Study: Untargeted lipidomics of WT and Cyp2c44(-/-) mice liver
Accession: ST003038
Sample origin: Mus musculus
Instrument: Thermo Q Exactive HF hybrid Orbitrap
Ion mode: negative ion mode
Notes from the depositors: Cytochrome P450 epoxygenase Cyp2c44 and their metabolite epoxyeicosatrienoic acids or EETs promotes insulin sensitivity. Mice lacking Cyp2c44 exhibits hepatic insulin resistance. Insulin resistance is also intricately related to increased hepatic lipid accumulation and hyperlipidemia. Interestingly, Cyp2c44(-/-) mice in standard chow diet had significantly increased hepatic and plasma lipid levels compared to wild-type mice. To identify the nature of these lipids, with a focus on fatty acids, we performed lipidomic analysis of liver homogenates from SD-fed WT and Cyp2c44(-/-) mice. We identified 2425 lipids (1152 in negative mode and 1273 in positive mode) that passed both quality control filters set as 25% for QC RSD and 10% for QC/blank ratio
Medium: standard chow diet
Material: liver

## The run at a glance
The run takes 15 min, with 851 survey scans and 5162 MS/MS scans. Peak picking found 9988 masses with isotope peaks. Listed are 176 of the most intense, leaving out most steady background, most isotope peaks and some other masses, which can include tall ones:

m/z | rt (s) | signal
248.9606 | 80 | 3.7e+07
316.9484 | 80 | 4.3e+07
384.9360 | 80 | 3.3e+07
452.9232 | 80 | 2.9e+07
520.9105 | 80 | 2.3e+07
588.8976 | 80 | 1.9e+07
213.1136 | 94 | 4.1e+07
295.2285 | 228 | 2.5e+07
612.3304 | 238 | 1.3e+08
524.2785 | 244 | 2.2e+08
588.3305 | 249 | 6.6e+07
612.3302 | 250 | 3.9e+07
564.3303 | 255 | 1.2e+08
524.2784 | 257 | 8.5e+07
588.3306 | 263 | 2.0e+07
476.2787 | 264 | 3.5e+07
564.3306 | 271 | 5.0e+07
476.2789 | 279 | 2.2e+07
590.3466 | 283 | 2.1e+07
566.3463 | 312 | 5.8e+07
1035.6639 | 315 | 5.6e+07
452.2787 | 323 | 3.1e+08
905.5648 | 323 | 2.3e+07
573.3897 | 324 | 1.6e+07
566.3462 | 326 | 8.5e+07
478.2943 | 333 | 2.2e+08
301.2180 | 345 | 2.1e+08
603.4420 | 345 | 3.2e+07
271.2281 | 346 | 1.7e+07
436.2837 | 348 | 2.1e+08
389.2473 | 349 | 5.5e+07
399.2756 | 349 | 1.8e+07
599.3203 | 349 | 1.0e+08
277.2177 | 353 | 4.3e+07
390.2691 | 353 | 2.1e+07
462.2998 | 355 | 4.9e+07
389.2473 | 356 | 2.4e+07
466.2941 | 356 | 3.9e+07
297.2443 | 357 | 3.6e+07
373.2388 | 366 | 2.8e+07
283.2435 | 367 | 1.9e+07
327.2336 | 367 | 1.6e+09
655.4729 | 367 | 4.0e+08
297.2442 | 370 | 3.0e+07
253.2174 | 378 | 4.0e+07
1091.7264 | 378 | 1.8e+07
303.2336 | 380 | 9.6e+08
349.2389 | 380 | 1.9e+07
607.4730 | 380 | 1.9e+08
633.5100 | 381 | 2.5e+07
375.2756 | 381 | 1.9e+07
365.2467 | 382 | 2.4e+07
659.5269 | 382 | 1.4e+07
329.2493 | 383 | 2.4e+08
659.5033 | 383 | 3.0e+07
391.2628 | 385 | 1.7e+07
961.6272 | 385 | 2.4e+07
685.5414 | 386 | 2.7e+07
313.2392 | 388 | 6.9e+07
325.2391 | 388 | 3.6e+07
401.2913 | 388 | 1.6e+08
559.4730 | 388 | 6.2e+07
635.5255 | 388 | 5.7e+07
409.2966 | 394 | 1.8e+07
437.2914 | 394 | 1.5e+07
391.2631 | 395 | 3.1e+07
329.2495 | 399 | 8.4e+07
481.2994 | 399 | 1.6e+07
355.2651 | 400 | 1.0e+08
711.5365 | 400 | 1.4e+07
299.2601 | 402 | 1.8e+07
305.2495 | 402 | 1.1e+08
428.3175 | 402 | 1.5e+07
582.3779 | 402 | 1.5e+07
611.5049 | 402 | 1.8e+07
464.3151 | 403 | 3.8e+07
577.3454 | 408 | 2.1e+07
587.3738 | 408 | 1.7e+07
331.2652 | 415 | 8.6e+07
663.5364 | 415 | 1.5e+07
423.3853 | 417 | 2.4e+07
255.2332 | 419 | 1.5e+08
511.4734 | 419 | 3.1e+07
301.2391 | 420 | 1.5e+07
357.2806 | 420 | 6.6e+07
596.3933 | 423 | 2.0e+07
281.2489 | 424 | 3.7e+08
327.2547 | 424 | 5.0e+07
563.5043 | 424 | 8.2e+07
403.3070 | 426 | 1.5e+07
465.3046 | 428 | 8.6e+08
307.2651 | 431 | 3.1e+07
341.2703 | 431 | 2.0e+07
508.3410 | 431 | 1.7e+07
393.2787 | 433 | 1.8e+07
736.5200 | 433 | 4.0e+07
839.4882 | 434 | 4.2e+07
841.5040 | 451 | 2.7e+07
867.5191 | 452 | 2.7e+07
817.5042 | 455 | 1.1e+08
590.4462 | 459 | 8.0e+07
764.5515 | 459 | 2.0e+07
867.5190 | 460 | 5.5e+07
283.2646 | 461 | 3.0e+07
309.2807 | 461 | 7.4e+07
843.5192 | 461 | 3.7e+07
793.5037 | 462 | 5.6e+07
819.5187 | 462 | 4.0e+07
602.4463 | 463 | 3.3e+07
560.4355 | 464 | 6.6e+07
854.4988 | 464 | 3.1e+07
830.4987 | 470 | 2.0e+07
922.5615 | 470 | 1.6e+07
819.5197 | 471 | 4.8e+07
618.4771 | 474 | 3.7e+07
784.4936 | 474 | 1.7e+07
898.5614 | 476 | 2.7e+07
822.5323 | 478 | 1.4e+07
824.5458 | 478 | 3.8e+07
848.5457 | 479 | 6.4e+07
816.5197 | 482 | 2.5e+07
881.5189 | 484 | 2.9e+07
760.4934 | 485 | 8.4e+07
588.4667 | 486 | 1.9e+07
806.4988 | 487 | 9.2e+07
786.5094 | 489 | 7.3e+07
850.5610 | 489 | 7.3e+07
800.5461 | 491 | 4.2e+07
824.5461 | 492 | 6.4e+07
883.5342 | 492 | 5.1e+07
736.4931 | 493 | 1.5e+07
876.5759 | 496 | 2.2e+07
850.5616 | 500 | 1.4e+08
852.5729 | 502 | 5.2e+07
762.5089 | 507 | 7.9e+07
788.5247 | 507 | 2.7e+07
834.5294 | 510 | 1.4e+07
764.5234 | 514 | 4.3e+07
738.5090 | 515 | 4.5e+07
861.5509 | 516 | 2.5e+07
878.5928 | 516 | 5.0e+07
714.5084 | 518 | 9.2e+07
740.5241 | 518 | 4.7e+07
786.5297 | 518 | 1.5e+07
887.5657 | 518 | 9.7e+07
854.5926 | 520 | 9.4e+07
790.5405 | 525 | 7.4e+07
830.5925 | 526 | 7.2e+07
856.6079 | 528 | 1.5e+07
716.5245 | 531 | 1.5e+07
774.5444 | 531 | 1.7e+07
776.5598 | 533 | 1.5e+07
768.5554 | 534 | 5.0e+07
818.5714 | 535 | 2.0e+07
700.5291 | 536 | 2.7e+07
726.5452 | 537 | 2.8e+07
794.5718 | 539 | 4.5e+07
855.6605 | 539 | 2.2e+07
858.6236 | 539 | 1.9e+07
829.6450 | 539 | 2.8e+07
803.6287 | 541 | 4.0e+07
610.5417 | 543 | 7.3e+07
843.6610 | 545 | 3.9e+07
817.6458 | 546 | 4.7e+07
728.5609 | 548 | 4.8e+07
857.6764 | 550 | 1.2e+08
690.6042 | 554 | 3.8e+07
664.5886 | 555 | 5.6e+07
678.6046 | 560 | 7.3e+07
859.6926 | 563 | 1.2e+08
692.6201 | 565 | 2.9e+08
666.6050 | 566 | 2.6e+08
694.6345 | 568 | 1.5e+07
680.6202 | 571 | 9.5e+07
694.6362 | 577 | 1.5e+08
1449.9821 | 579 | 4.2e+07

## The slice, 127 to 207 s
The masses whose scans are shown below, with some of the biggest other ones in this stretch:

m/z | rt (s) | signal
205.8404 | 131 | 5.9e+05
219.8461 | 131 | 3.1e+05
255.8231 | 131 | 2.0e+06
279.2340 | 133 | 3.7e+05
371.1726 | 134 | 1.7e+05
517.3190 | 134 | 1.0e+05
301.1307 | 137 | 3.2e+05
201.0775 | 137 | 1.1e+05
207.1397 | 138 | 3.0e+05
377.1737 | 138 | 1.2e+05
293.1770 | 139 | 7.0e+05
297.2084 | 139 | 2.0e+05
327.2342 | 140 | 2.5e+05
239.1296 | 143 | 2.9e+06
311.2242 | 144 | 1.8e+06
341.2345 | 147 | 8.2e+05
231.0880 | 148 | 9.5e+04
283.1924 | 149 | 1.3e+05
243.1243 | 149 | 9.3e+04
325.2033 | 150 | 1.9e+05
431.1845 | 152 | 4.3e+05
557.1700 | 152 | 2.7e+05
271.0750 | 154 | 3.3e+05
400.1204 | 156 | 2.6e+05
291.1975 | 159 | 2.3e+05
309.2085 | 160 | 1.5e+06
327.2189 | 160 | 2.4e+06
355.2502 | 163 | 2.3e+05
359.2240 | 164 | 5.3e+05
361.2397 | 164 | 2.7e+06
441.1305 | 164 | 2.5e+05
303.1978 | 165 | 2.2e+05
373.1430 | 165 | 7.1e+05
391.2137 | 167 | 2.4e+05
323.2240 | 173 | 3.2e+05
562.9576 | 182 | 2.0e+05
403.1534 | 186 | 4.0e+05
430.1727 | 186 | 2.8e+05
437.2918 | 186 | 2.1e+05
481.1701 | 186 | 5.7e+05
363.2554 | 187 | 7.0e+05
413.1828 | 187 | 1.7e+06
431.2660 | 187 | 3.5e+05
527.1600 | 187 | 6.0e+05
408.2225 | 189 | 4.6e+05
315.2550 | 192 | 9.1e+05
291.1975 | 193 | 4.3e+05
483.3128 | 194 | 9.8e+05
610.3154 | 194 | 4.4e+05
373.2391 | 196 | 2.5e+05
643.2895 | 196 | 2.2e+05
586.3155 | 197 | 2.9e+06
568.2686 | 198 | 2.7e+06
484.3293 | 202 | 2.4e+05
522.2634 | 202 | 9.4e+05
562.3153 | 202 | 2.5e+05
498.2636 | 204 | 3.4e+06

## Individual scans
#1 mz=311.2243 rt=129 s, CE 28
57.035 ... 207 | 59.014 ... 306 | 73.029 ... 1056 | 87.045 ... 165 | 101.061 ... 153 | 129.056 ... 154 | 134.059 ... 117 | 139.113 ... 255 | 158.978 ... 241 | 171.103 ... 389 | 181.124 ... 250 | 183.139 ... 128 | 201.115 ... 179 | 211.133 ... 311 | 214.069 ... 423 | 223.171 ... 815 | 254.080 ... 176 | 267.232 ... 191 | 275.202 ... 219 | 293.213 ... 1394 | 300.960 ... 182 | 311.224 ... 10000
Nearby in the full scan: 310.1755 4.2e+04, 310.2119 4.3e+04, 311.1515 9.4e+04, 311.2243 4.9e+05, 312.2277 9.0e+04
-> Likely formula C18H32O4 ([M-H]-, ion C18H31O4-).
Peak assignments: 57.035 C3H5O-; 59.014 C2H3O2-; 73.029 C3H5O2-; 87.045 C4H7O2-; 101.061 C5H9O2-; 129.056 C6H9O3- loss of C12H22O; 139.113 C9H15O- loss of C9H16O3; 171.103 C9H15O3- loss of C9H16O; 181.124 C11H17O2- loss of C7H14O2; 183.139 C11H19O2- loss of C7H12O2; 223.171 C14H23O2- loss of C4H8O2; 275.202 C18H27O2- loss of 2 H2O; 293.213 C18H29O3- loss of H2O; 311.224 C18H31O4- (precursor)

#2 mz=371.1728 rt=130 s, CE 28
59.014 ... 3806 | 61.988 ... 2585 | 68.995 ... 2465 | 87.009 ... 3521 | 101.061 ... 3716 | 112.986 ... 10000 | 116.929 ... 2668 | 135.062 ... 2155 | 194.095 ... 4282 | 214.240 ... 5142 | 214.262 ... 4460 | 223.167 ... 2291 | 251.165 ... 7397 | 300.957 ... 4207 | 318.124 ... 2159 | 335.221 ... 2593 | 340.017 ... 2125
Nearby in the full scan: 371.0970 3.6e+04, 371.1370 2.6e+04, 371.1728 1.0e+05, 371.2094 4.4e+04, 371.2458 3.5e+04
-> Small ions: 101.061 C5H9O2-, 87.009 C3H3O3-, 59.014 C2H3O2-. Formula: undetermined. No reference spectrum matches. The spectrum may be mixed.

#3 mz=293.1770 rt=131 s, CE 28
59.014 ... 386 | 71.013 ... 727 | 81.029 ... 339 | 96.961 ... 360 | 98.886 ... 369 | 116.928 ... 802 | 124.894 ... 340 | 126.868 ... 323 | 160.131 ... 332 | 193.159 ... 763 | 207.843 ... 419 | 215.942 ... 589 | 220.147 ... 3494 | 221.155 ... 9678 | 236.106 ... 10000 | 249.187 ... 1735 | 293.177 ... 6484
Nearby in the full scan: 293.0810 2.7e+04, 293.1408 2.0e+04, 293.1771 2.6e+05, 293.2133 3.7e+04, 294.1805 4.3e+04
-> Losses from the precursor: CO2 to 249.187. Formula candidates: C17H25O4-, score 0.75. Under C17H25O4-: assigned product ions: 249.187 C16H25O2-, 221.155 C14H21O2-, 193.159 C13H21O-, 71.013 C3H3O2-. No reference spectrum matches.

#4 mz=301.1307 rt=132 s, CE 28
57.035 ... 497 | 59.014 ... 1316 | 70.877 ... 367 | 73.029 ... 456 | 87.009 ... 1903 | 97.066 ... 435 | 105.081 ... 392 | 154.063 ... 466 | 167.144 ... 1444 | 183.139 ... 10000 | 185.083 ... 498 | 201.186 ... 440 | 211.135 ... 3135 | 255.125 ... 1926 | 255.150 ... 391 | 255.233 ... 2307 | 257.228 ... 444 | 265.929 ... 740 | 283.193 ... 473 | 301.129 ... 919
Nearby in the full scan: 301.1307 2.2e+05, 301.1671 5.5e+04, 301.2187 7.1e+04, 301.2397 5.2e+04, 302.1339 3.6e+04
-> Best ion formula, uncertain: C14H21O7-. The spectrum may be mixed.
Peak assignments: 57.035 C3H5O-; 59.014 C2H3O2-; 87.009 C3H3O3-; 97.066 C6H9O-; 167.144 C11H19O- loss of C3H2O6; 183.139 C11H19O2- loss of C3H2O5; 211.135 C12H19O3- loss of C2H2O4; 255.125 C13H19O5- loss of CH2O2; 301.129 C14H21O7- (precursor)

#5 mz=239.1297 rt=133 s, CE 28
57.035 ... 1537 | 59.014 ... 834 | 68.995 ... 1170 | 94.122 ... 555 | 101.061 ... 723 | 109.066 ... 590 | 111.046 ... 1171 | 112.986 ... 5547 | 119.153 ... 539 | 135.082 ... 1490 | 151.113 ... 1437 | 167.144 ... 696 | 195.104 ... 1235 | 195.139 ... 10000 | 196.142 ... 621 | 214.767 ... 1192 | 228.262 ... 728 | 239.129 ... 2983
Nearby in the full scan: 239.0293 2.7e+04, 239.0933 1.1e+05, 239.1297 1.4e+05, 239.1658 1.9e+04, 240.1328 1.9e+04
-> Best ion formula, uncertain: C13H19O4-. The spectrum may be mixed.
Peak assignments: 57.035 C3H5O- loss of C10H14O3; 59.014 C2H3O2- loss of C11H16O2; 101.061 C5H9O2- loss of C8H10O2; 109.066 C7H9O- loss of C6H10O3; 111.046 C6H7O2- loss of C7H12O2; 135.082 C9H11O- loss of C4H8O3; 151.113 C10H15O- loss of C3H4O3; 167.144 C11H19O- loss of C2O3; 195.104 C11H15O3- loss of C2H4O; 195.139 C12H19O2- loss of CO2; 239.129 C13H19O4- (precursor)

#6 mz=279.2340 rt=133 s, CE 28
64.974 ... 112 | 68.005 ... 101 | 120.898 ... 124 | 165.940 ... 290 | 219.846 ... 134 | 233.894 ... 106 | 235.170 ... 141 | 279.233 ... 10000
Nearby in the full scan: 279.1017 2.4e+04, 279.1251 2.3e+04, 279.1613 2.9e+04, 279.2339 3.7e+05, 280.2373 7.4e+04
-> Best ion formula, uncertain: C18H31O2-. This scan alone may not settle the call.

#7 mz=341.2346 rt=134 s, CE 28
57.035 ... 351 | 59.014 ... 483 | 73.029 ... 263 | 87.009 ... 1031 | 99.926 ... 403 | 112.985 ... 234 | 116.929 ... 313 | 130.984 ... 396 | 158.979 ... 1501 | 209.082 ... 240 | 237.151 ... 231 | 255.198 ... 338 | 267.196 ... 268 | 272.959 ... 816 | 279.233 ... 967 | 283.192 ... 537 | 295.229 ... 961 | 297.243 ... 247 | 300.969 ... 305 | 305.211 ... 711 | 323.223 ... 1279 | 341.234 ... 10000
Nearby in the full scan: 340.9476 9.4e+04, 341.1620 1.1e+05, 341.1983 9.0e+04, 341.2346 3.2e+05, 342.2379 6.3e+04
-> Best ion formula, uncertain: C19H33O5-. The spectrum may be mixed.
Peak assignments: 57.035 C3H5O-; 59.014 C2H3O2-; 73.029 C3H5O2-; 87.009 C3H3O3-; 267.196 C16H27O3- loss of C3H6O2; 279.233 C18H31O2- loss of CH2O3; 283.192 C16H27O4- loss of C3H6O; 295.229 C18H31O3- loss of CH2O2; 297.243 C18H33O3- loss of CO2; 305.211 C19H29O3- loss of 2 H2O; 323.223 C19H31O4- loss of H2O; 341.234 C19H33O5- (precursor)

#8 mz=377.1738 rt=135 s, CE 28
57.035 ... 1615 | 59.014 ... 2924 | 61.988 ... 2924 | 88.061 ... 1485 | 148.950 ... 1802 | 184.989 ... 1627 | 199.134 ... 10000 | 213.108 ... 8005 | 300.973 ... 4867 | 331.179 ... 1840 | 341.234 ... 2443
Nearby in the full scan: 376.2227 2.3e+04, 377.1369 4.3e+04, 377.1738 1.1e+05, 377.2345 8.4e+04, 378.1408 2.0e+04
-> Small ions: 59.014 C2H3O2-, 57.035 C3H5O-. Formula: undetermined. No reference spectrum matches. The spectrum may be mixed.

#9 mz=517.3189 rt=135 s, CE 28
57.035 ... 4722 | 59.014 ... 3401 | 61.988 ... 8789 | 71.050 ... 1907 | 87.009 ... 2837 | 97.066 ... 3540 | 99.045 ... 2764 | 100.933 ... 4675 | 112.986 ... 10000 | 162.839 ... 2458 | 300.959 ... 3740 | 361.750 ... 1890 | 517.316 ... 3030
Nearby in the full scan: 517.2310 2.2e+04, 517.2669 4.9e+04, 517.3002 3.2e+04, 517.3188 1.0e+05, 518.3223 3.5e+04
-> Best ion formula, uncertain: C30H45O7-. Some main peaks are unassigned, so the spectrum may be mixed. The spectrum may be mixed.

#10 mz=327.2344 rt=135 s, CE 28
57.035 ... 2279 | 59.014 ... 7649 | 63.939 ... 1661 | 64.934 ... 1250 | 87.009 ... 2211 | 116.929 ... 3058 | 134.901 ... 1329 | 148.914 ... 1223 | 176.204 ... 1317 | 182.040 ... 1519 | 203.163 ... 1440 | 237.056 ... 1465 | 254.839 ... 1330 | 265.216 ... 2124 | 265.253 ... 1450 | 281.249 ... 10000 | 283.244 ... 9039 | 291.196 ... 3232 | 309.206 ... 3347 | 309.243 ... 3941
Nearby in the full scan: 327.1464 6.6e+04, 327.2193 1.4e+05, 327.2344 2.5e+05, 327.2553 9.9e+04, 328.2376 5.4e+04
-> Best ion formula, uncertain: C22H31O2-. The spectrum may be mixed.

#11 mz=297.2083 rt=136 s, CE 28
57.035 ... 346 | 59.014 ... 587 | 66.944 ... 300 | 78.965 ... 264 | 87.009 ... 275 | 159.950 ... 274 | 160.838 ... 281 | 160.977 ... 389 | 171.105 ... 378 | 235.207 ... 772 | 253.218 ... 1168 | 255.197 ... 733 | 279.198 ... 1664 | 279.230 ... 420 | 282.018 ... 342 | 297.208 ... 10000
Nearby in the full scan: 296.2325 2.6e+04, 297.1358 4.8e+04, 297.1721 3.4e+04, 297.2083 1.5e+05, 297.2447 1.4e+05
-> Likely formula C17H30O4 ([M-H]-, ion C17H29O4-). The spectrum may be mixed.
Peak assignments: 57.035 C3H5O-; 59.014 C2H3O2-; 87.009 C3H3O3-; 235.207 C16H27O- loss of CH2O3; 253.218 C16H29O2- loss of CO2; 255.197 C15H27O3- loss of C2H2O; 279.198 C17H27O3- loss of H2O; 297.208 C17H29O4- (precursor)

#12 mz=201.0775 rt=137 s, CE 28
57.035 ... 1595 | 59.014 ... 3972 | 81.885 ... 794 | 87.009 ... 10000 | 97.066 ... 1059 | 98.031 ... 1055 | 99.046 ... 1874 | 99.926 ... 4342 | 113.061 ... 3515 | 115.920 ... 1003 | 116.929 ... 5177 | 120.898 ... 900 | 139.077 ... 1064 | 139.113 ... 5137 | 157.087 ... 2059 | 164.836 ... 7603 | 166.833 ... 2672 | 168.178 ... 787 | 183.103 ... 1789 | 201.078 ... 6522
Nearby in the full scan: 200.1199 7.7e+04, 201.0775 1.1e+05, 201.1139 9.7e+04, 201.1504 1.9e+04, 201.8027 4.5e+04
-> Small ions: 157.087 C8H13O3-, 113.061 C6H9O2-, 99.046 C5H7O2-, 97.066 C6H9O-, 87.009 C3H3O3-, 59.014 C2H3O2-, 57.035 C3H5O-. Formula: undetermined. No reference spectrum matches. The spectrum may be mixed.

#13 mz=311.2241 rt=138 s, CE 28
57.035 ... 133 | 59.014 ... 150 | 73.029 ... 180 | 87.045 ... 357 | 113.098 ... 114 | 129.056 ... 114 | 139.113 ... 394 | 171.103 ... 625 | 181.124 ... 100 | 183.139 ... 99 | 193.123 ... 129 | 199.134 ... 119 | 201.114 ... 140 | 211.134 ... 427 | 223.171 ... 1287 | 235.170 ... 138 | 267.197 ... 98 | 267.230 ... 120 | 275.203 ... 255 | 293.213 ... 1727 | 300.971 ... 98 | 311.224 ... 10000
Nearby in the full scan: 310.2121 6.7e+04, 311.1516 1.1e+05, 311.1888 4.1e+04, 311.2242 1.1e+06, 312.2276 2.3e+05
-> Likely formula C18H32O4 ([M-H]-, ion C18H31O4-).
Peak assignments: 57.035 C3H5O-; 59.014 C2H3O2-; 73.029 C3H5O2-; 87.045 C4H7O2-; 113.098 C7H13O- loss of C11H18O3; 129.056 C6H9O3- loss of C12H22O; 139.113 C9H15O- loss of C9H16O3; 171.103 C9H15O3- loss of C9H16O; 181.124 C11H17O2- loss of C7H14O2; 183.139 C11H19O2- loss of C7H12O2; 193.123 C12H17O2- loss of C6H14O2; 199.134 C11H19O3- loss of C7H12O; 201.114 C10H17O4- loss of C8H14; 211.134 C12H19O3- loss of C6H12O; 223.171 C14H23O2- loss of C4H8O2; 235.170 C15H23O2- loss of C3H8O2; 267.197 C16H27O3- loss of C2H4O; 275.203 C18H27O2- loss of 2 H2O; 293.213 C18H29O3- loss of H2O; 311.224 C18H31O4- (precursor)

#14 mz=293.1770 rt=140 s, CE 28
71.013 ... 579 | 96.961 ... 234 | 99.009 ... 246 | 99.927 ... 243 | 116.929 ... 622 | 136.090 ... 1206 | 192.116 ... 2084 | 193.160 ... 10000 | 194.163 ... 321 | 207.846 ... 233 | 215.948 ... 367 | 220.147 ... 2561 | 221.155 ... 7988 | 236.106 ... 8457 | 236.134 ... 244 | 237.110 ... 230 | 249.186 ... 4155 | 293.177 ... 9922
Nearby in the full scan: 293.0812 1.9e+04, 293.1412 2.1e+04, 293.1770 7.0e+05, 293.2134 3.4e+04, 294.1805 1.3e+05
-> Losses from the precursor: CO2 to 249.186. Formula candidates: C17H25O4-, score 0.67. Under C17H25O4-: fragments: 249.186 C16H25O2-, 221.155 C14H21O2-, 193.160 C13H21O-, 71.013 C3H3O2-. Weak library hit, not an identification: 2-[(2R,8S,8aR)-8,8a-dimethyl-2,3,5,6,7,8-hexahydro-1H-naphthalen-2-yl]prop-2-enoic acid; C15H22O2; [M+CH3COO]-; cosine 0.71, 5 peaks.

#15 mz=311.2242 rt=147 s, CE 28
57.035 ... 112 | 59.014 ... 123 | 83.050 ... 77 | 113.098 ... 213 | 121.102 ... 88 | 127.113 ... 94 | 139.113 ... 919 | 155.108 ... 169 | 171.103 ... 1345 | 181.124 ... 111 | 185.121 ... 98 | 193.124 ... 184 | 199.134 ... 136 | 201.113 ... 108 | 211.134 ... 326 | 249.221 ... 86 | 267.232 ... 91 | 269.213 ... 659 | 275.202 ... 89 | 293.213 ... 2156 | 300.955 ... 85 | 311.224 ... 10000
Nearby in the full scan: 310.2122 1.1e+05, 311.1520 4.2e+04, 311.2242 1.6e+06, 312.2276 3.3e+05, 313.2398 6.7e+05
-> Composition C18H31O4-; not identified further.
Peak assignments: 57.035 C3H5O-; 59.014 C2H3O2-; 113.098 C7H13O- loss of C11H18O3; 121.102 C9H13- loss of C9H18O4; 127.113 C8H15O- loss of C10H16O3; 139.113 C9H15O- loss of C9H16O3; 155.108 C9H15O2- loss of C9H16O2; 171.103 C9H15O3- loss of C9H16O; 181.124 C11H17O2- loss of C7H14O2; 193.124 C12H17O2- loss of C6H14O2; 199.134 C11H19O3- loss of C7H12O; 201.113 C10H17O4- loss of C8H14; 211.134 C12H19O3- loss of C6H12O; 269.213 C16H29O3- loss of C2H2O; 275.202 C18H27O2- loss of 2 H2O; 293.213 C18H29O3- loss of H2O; 311.224 C18H31O4- (precursor)

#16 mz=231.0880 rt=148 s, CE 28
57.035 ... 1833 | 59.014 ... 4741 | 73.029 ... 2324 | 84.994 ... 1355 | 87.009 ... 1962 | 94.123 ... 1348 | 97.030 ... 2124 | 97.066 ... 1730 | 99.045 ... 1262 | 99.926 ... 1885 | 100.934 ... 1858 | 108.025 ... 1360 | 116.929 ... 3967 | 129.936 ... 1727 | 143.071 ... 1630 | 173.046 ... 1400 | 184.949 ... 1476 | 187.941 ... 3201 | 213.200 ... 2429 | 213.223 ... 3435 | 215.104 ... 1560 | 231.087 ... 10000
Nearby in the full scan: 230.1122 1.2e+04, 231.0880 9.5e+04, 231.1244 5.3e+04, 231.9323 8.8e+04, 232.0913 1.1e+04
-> Best ion formula, uncertain: C10H15O6-.

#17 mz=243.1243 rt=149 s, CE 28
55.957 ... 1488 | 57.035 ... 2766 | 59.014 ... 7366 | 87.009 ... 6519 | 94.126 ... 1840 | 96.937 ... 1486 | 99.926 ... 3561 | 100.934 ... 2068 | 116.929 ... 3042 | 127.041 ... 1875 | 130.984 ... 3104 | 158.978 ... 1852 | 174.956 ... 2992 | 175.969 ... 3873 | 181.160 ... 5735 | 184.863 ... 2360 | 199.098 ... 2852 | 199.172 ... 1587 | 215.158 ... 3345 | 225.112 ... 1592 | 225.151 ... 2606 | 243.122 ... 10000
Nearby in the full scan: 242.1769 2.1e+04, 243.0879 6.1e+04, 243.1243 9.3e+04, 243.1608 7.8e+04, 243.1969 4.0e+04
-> Best ion formula, uncertain: C12H19O5-. The spectrum may be mixed.

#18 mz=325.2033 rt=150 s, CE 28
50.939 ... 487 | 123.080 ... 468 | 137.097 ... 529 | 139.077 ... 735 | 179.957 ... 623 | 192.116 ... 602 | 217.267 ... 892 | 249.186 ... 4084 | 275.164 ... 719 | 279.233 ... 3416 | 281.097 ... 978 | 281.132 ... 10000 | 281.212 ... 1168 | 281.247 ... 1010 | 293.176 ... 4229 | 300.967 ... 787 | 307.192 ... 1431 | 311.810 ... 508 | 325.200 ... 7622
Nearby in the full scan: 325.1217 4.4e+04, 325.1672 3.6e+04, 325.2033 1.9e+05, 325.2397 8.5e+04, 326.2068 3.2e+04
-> Losses from the precursor: CH4O to 293.176. Formula: undetermined. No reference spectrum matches. The spectrum may be mixed.

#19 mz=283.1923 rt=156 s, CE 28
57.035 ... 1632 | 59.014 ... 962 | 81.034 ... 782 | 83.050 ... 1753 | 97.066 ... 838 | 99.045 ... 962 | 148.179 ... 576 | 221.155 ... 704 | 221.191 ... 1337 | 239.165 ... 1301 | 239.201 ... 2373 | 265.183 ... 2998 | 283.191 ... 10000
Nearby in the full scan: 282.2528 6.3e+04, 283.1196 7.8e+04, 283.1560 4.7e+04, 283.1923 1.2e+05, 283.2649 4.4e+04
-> Likely formula C16H28O4 ([M-H]-, ion C16H27O4-). The spectrum may be mixed.
Peak assignments: 57.035 C3H5O-; 59.014 C2H3O2-; 81.034 C5H5O-; 83.050 C5H7O-; 97.066 C6H9O- loss of C10H18O3; 99.045 C5H7O2- loss of C11H20O2; 221.155 C14H21O2- loss of C2H6O2; 221.191 C15H25O- loss of CH2O3; 239.165 C14H23O3- loss of C2H4O; 239.201 C15H27O2- loss of CO2; 283.191 C16H27O4- (precursor)

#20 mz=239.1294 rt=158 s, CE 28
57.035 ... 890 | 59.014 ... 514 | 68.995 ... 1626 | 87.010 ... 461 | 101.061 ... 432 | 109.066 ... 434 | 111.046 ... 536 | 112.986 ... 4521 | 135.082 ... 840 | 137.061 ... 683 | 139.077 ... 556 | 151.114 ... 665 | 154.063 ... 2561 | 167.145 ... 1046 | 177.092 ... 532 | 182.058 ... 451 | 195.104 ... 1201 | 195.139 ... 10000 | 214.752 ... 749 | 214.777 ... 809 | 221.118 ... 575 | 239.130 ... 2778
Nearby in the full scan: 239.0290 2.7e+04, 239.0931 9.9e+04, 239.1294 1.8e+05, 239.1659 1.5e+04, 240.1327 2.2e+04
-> Best ion formula, uncertain: C13H19O4-.
Peak assignments: 57.035 C3H5O- loss of C10H14O3; 59.014 C2H3O2- loss of C11H16O2; 87.010 C3H3O3- loss of C10H16O; 101.061 C5H9O2- loss of C8H10O2; 109.066 C7H9O- loss of C6H10O3; 111.046 C6H7O2- loss of C7H12O2; 135.082 C9H11O- loss of C4H8O3; 137.061 C8H9O2- loss of C5H10O2; 139.077 C8H11O2- loss of C5H8O2; 151.114 C10H15O- loss of C3H4O3; 154.063 C8H10O3-•; 167.145 C11H19O- loss of C2O3; 177.092 C11H13O2- loss of C2H6O2; 195.104 C11H15O3- loss of C2H4O; 195.139 C12H19O2- loss of CO2; 221.118 C13H17O3- loss of H2O; 239.130 C13H19O4- (precursor)

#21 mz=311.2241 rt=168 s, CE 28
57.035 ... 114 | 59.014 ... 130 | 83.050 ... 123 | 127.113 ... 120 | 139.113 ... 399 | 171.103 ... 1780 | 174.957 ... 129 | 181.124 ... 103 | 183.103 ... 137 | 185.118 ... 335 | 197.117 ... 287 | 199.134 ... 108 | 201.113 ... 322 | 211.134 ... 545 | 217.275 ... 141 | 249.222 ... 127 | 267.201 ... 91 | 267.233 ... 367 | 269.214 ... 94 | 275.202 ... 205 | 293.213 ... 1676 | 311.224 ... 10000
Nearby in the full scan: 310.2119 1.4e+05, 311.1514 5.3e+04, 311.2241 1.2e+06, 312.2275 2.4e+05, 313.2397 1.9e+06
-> Composition C18H31O4-; not identified further.
Peak assignments: 57.035 C3H5O-; 59.014 C2H3O2-; 83.050 C5H7O-; 127.113 C8H15O- loss of C10H16O3; 139.113 C9H15O- loss of C9H16O3; 171.103 C9H15O3- loss of C9H16O; 181.124 C11H17O2- loss of C7H14O2; 183.103 C10H15O3- loss of C8H16O; 185.118 C10H17O3- loss of C8H14O; 199.134 C11H19O3- loss of C7H12O; 201.113 C10H17O4- loss of C8H14; 211.134 C12H19O3- loss of C6H12O; 249.222 C17H29O- loss of CH2O3; 267.233 C17H31O2- loss of CO2; 269.214 C16H29O3- loss of C2H2O; 275.202 C18H27O2- loss of 2 H2O; 293.213 C18H29O3- loss of H2O; 311.224 C18H31O4- (precursor)

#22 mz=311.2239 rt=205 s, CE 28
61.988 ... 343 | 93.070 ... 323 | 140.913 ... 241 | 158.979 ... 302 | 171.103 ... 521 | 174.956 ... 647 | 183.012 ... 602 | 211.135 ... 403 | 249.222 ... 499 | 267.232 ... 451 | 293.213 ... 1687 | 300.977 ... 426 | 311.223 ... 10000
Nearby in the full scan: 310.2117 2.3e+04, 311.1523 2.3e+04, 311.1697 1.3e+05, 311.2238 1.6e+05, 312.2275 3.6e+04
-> Composition C18H31O4-; not identified further. Class: Fatty Acyls.
Peak assignments: 93.070 C7H9-; 171.103 C9H15O3- loss of C9H16O; 211.135 C12H19O3- loss of C6H12O; 249.222 C17H29O- loss of CH2O3; 267.232 C17H31O2- loss of CO2; 293.213 C18H29O3- loss of H2O; 311.223 C18H31O4- (precursor)

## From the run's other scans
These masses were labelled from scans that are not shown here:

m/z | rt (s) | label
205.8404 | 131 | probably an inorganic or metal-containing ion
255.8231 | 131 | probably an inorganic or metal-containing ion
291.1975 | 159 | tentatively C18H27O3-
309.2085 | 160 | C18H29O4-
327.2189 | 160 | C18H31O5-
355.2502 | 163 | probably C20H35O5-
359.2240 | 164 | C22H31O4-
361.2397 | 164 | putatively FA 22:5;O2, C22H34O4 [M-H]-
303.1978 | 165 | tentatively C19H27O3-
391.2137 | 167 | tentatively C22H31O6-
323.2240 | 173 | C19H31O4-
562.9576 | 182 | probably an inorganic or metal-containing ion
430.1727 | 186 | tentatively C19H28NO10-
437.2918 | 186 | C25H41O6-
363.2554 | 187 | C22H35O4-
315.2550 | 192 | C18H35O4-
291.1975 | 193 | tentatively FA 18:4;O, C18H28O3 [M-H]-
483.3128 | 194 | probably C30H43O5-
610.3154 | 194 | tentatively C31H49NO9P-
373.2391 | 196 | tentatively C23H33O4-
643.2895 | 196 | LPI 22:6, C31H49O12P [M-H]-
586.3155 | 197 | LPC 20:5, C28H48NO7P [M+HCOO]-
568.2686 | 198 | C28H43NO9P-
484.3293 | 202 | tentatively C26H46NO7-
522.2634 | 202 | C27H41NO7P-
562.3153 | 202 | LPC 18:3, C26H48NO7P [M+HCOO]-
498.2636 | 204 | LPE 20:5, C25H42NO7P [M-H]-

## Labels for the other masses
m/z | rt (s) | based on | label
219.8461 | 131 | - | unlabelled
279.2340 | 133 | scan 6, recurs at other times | tentatively C18H31O2- (perhaps background, or a peak's tail)
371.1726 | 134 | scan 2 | unlabelled
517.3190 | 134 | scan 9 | tentatively C30H45O7- (the spectrum may be mixed)
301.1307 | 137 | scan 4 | tentatively C14H21O7- (the spectrum may be mixed)
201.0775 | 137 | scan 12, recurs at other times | unlabelled (perhaps background, or a peak's tail)
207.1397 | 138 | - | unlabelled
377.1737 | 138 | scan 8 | unlabelled
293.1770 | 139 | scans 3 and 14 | unlabelled
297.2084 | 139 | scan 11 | probably C17H30O4 [M-H]- (the spectrum may be mixed)
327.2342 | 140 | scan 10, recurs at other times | tentatively C22H31O2- (the spectrum may be mixed) (perhaps background, or a peak's tail)
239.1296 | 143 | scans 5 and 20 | tentatively C13H19O4- (the spectrum may be mixed)
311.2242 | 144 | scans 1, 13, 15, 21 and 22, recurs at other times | probably C18H32O4 [M-H]- (perhaps background, or a peak's tail)
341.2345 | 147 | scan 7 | tentatively C19H33O5- (the spectrum may be mixed)
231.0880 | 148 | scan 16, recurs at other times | tentatively C10H15O6- (perhaps background, or a peak's tail)
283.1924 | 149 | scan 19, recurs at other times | probably C16H28O4 [M-H]- (the spectrum may be mixed) (perhaps background, or a peak's tail)
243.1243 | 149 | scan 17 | tentatively C12H19O5- (the spectrum may be mixed)
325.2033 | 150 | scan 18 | unlabelled
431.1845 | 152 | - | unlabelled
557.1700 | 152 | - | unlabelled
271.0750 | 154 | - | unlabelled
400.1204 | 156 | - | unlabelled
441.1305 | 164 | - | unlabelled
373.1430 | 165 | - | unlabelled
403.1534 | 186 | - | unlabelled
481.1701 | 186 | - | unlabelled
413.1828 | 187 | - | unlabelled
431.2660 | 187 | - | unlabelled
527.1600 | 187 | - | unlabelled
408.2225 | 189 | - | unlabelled